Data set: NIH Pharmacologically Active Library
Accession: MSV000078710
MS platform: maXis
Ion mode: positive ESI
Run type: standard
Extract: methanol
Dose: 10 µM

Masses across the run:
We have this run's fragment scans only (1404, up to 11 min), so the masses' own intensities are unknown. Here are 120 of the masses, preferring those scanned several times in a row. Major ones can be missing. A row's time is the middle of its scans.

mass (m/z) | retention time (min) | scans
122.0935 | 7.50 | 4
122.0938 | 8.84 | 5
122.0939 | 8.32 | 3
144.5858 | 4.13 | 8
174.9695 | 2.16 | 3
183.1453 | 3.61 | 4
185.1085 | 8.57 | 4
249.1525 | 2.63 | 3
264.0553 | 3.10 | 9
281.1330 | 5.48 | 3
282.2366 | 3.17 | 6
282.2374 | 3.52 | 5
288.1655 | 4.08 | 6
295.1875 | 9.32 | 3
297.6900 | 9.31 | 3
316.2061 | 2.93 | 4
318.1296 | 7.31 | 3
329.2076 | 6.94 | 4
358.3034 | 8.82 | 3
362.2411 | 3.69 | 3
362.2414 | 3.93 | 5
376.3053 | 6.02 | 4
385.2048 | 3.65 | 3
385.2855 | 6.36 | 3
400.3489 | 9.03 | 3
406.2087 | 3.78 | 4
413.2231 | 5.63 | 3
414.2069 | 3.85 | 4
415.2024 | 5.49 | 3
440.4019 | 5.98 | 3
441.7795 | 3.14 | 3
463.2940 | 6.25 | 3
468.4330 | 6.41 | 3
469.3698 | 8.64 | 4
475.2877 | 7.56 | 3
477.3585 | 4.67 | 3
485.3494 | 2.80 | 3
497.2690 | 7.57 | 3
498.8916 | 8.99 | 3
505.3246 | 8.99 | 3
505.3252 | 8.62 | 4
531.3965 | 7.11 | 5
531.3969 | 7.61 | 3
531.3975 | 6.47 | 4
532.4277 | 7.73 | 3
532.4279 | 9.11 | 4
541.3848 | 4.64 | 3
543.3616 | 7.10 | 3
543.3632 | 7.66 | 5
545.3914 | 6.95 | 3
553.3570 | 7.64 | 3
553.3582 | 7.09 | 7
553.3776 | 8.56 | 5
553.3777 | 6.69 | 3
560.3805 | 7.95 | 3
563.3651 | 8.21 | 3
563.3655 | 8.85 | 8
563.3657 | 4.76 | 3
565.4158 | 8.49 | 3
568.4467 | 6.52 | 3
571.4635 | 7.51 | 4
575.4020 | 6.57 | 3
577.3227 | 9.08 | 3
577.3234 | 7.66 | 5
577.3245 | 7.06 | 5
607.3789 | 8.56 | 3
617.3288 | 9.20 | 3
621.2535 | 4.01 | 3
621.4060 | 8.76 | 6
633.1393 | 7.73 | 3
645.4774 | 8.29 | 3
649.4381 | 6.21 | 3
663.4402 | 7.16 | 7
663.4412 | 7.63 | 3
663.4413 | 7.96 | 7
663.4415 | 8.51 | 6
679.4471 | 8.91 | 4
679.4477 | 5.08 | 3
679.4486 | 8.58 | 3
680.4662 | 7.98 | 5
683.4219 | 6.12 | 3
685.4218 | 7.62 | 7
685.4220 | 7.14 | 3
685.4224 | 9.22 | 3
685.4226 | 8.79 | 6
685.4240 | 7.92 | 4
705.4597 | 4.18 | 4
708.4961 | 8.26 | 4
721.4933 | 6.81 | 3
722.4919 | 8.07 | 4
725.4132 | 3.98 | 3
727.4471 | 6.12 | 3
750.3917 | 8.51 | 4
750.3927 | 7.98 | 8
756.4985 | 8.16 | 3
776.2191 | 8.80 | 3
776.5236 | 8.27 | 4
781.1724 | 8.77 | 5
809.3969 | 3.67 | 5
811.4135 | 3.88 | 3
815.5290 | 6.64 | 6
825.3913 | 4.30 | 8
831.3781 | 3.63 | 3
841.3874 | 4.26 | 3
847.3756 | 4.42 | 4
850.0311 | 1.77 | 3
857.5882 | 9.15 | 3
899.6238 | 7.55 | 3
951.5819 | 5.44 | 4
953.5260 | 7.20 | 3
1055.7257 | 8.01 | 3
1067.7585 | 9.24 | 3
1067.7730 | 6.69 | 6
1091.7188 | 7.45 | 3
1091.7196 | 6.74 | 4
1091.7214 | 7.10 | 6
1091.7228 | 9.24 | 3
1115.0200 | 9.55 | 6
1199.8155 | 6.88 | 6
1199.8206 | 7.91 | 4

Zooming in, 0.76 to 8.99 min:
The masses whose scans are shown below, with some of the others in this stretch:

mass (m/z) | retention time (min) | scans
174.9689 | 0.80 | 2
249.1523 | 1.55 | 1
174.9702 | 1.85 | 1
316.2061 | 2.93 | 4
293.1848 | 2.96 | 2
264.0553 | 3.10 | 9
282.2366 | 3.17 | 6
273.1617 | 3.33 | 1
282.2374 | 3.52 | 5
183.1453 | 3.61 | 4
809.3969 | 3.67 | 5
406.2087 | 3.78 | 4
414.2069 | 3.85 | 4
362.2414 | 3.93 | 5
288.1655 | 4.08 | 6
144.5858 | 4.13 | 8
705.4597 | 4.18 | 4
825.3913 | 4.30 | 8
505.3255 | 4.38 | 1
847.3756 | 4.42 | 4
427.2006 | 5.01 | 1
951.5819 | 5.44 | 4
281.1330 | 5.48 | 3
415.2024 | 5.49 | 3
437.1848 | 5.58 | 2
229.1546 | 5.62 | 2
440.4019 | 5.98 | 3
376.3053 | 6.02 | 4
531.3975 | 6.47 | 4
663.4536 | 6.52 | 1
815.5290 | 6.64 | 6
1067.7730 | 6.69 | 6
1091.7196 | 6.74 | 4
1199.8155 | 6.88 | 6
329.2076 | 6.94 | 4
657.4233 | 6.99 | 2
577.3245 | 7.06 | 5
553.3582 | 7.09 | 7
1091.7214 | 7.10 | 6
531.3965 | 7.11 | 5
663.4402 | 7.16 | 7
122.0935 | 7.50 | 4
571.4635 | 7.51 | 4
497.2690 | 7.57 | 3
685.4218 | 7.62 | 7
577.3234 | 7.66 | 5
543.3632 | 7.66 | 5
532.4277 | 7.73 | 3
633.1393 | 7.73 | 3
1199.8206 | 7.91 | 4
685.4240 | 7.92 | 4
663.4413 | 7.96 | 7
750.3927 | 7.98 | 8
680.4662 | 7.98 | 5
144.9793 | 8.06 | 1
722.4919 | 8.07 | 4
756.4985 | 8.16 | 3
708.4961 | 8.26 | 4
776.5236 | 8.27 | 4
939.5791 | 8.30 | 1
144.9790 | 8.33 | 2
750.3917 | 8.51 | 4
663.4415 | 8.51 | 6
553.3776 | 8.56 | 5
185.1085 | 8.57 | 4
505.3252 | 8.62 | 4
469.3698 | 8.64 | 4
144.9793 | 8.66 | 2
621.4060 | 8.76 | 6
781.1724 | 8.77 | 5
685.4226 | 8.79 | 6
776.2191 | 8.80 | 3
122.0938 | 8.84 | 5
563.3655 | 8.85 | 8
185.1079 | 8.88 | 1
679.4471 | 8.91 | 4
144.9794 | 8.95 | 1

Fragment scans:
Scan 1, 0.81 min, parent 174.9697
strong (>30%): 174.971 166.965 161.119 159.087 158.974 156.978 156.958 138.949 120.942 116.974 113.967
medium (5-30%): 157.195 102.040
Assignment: Likely inorganic or metal-containing ion. This scan alone may not settle the call. Estimated probability 0.73.

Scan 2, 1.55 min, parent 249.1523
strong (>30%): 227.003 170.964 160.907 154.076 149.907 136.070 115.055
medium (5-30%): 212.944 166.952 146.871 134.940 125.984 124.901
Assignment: Best ion formula, uncertain: C14H22N2P+. This scan alone may not settle the call. Some main peaks are unassigned, so the spectrum may be mixed.

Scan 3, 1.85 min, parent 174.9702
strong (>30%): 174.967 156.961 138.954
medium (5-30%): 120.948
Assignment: Likely inorganic or metal-containing ion. Estimated probability 0.80.

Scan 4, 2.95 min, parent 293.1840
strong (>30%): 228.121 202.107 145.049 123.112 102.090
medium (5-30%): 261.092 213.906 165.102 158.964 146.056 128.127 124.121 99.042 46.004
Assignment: Best ion formula, uncertain: C16H25N2O3+. This scan alone may not settle the call. Some main peaks are unassigned, so the spectrum may be mixed.

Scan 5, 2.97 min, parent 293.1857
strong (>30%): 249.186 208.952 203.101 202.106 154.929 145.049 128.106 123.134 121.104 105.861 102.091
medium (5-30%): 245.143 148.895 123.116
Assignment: Best ion formula, uncertain: C16H25N2O3+. This scan alone may not settle the call. Some main peaks are unassigned, so the spectrum may be mixed.

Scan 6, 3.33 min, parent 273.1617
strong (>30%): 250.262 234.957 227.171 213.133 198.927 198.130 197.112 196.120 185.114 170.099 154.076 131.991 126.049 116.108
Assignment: Ion formula C16H21N2O2+; adduct and structure open. This scan alone may not settle the call. Some main peaks are unassigned, so the spectrum may be mixed.

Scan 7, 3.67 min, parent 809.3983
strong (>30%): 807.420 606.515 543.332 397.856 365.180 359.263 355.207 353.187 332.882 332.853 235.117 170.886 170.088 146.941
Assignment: [2M+Na]+ of C23H27N3O3; a weak lead is COc1ccccc1N1CCN(CCCCN2C(=O)c3ccccc3C2=O)CC1 or something close to it. Another ion of the same compound would help confirm this. Estimated probability 0.53.

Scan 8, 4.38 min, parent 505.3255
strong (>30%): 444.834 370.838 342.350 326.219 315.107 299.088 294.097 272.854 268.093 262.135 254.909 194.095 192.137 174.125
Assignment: Best ion formula, uncertain: C26H46N2NaO6+. Another ion of the same compound would help confirm this.

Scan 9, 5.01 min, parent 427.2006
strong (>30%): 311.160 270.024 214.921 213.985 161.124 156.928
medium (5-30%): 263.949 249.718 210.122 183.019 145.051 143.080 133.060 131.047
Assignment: Best ion formula, uncertain: C27H27N2O3+. This scan alone may not settle the call. Some main peaks are unassigned, so the spectrum may be mixed.

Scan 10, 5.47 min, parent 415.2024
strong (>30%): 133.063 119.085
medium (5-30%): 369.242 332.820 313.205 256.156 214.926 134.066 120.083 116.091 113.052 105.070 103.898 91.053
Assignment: Best ion formula, uncertain: C26H27N2O3+. This scan alone may not settle the call. Estimated probability 0.76.
Peaks:
133.063 C9H9O+
119.085 C9H11+
105.070 C8H9+
91.053 C7H7+

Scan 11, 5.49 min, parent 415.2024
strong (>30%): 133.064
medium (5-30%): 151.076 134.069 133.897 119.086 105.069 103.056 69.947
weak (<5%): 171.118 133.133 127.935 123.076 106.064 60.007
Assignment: Best ion formula, uncertain: C26H27N2O3+. This scan alone may not settle the call. Estimated probability 0.71.
Peaks:
171.118 C13H15+
151.076 C9H11O2+
133.133 C6H17N2O+
133.064 C9H9O+
123.076 C3H11N2O3+
119.086 C9H11+
106.064 C7H8N+
105.069 C8H9+
103.056 C8H7+
60.007 CH2NO2+

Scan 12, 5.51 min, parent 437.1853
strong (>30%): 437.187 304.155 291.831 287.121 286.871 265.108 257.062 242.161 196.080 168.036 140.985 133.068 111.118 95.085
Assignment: Best ion formula, uncertain: C26H26N2NaO3+. Another ion of the same compound would help confirm this. Some main peaks are unassigned, so the spectrum may be mixed.

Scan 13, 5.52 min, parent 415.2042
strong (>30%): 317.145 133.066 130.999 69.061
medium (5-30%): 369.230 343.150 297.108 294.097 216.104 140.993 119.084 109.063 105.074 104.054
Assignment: Best ion formula, uncertain: C26H27N2O3+. This scan alone may not settle the call. Some main peaks are unassigned, so the spectrum may be mixed.

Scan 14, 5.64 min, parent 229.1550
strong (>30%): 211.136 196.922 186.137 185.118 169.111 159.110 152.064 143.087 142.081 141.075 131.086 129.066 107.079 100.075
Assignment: Best ion formula, uncertain: C11H21N2O3+. This spectrum alone may not be enough to confirm it. Some main peaks are unassigned, so the spectrum may be mixed.

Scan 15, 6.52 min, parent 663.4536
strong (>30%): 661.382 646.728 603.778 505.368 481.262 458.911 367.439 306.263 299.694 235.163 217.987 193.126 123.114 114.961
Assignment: Best ion formula, uncertain: C42H64O4P+. This scan alone may not settle the call.

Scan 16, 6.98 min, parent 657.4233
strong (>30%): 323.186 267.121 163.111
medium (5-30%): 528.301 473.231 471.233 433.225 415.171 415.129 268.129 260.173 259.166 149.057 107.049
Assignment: Best ion formula, uncertain: C31H57N6O9+. This spectrum alone may not be enough to confirm it. Estimated probability 0.72.
Peaks:
473.231 C19H33N6O8+
471.233 C22H35N2O9+
433.225 C18H33N4O8+
415.171 C18H27N2O9+
268.129 C12H18N3O4+
163.111 C11H15O+
107.049 C7H7O+

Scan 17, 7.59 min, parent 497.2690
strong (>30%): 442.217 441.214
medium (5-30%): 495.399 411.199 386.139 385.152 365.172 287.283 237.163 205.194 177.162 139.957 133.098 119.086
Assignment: Best ion formula, uncertain: C28H42NaO4S+.

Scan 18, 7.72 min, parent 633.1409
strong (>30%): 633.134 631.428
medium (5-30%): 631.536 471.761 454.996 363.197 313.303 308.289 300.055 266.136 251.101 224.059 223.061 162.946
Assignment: Best ion formula, uncertain: C27H30NaO16+. Another ion of the same compound would help confirm this. Some main peaks are unassigned, so the spectrum may be mixed.

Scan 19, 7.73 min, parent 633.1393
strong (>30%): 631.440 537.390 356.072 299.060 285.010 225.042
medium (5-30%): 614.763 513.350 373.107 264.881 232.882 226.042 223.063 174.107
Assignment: Best ion formula, uncertain: C27H30NaO16+. Another ion of the same compound would help confirm this.

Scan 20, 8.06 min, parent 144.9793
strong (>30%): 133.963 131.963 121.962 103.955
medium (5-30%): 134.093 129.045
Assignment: Likely inorganic or metal-containing ion. Estimated probability 0.80.

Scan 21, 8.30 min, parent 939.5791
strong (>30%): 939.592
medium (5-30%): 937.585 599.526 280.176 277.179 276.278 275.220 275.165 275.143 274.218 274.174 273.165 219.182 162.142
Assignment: Best ion formula, uncertain: C56H86NaO6P2+. Another ion of the same compound would help confirm this.

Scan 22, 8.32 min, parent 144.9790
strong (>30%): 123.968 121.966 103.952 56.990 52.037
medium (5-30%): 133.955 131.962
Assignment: Likely inorganic or metal-containing ion. This scan alone may not settle the call. Estimated probability 0.77.

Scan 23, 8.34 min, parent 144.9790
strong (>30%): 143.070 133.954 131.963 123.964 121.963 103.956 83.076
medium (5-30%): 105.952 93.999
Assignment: Likely inorganic or metal-containing ion. Estimated probability 0.80.

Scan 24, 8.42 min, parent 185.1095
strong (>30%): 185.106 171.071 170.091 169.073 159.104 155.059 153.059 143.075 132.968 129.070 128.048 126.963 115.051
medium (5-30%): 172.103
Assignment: Best ion formula, uncertain: C12H13N2+. This scan alone may not settle the call. Some main peaks are unassigned, so the spectrum may be mixed.

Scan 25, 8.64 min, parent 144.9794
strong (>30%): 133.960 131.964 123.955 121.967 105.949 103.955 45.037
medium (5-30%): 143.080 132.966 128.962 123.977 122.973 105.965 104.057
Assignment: Likely inorganic or metal-containing ion. This scan alone may not settle the call. Estimated probability 0.77.

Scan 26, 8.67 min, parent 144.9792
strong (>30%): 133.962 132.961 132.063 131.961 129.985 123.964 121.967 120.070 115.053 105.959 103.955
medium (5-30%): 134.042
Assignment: Likely inorganic or metal-containing ion. Estimated probability 0.80.

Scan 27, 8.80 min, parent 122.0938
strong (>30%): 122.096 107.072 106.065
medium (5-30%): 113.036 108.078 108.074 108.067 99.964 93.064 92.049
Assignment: Likely formula C8H11N ([M+H]+, ion C8H12N+). Estimated probability 0.85.
Peaks:
122.096 C8H12N+ (precursor)
106.065 C7H8N+
92.049 C6H6N+
Chance of each structure for C8H11N [M+H]+:
N,N-Dimethylaniline, CN(C)c1ccccc1, p=0.32
2,4,6-Trimethylpyridine, Cc1cc(C)nc(C)c1, p=0.06
something else, p=0.62

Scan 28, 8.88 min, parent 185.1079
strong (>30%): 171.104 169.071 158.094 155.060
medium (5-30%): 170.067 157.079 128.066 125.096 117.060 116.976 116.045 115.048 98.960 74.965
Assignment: Best ion formula, uncertain: C12H13N2+. Some main peaks are unassigned, so the spectrum may be mixed.

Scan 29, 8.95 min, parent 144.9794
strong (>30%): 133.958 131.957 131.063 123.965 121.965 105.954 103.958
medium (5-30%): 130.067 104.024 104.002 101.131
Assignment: Likely inorganic or metal-containing ion. Estimated probability 0.80.

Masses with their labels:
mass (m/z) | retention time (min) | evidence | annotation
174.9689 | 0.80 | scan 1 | probably an inorganic or metal-containing ion
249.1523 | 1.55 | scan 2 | tentatively C14H22N2P+ (the spectrum may be mixed)
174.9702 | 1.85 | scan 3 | probably an inorganic or metal-containing ion
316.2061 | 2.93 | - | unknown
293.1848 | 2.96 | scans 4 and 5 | tentatively C16H25N2O3+ (the spectrum may be mixed)
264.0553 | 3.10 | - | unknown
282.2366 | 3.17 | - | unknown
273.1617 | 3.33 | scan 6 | probably C16H21N2O2+ (the spectrum may be mixed)
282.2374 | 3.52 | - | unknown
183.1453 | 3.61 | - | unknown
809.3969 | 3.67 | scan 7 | tentatively COc1ccccc1N1CCN(CCCCN2C(=O)c3ccccc3C2=O)CC1 or an isomer, C23H27N3O3 [2M+Na]+
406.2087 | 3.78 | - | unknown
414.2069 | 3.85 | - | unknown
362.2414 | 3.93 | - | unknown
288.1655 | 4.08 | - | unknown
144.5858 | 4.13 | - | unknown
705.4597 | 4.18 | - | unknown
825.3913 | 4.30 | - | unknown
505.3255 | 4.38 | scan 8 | tentatively C26H46N2NaO6+
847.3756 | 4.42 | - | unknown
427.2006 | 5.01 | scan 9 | tentatively C27H27N2O3+ (the spectrum may be mixed)
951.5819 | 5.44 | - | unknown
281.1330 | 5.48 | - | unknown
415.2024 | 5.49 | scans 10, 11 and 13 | tentatively C26H27N2O3+
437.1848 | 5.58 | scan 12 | tentatively C26H26N2NaO3+ (the spectrum may be mixed)
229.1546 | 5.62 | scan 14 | tentatively C11H21N2O3+ (the spectrum may be mixed)
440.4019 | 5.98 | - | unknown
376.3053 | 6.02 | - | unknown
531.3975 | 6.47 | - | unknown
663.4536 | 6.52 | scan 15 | tentatively C42H64O4P+
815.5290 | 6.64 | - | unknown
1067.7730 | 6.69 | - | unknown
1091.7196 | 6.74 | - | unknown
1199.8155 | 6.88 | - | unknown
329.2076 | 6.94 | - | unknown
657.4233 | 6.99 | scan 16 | tentatively C31H57N6O9+
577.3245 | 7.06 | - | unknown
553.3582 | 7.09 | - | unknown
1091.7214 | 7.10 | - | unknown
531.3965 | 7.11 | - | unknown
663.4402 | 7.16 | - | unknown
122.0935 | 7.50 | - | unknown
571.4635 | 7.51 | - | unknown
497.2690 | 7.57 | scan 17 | tentatively C28H42NaO4S+
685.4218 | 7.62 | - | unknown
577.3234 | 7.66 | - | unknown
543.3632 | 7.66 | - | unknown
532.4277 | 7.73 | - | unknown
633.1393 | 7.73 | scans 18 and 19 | tentatively C27H30NaO16+ (the spectrum may be mixed)
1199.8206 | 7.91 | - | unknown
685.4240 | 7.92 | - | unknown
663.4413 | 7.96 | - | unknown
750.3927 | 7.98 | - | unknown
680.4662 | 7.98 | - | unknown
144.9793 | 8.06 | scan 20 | probably an inorganic or metal-containing ion
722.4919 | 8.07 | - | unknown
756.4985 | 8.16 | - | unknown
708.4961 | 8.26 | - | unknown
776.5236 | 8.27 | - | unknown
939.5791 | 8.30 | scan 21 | tentatively C56H86NaO6P2+
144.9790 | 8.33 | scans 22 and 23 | probably an inorganic or metal-containing ion
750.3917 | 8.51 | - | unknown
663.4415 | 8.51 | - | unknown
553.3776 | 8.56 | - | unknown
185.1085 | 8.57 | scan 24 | tentatively C12H13N2+ (the spectrum may be mixed)
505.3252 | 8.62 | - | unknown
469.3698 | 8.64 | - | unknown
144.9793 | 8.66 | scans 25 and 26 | probably an inorganic or metal-containing ion
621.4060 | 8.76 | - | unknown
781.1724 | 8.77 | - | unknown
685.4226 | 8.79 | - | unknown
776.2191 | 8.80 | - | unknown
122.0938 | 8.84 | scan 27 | probably C8H11N [M+H]+
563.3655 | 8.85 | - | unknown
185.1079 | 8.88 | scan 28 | tentatively C12H13N2+ (the spectrum may be mixed)
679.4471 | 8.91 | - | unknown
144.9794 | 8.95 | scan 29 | probably an inorganic or metal-containing ion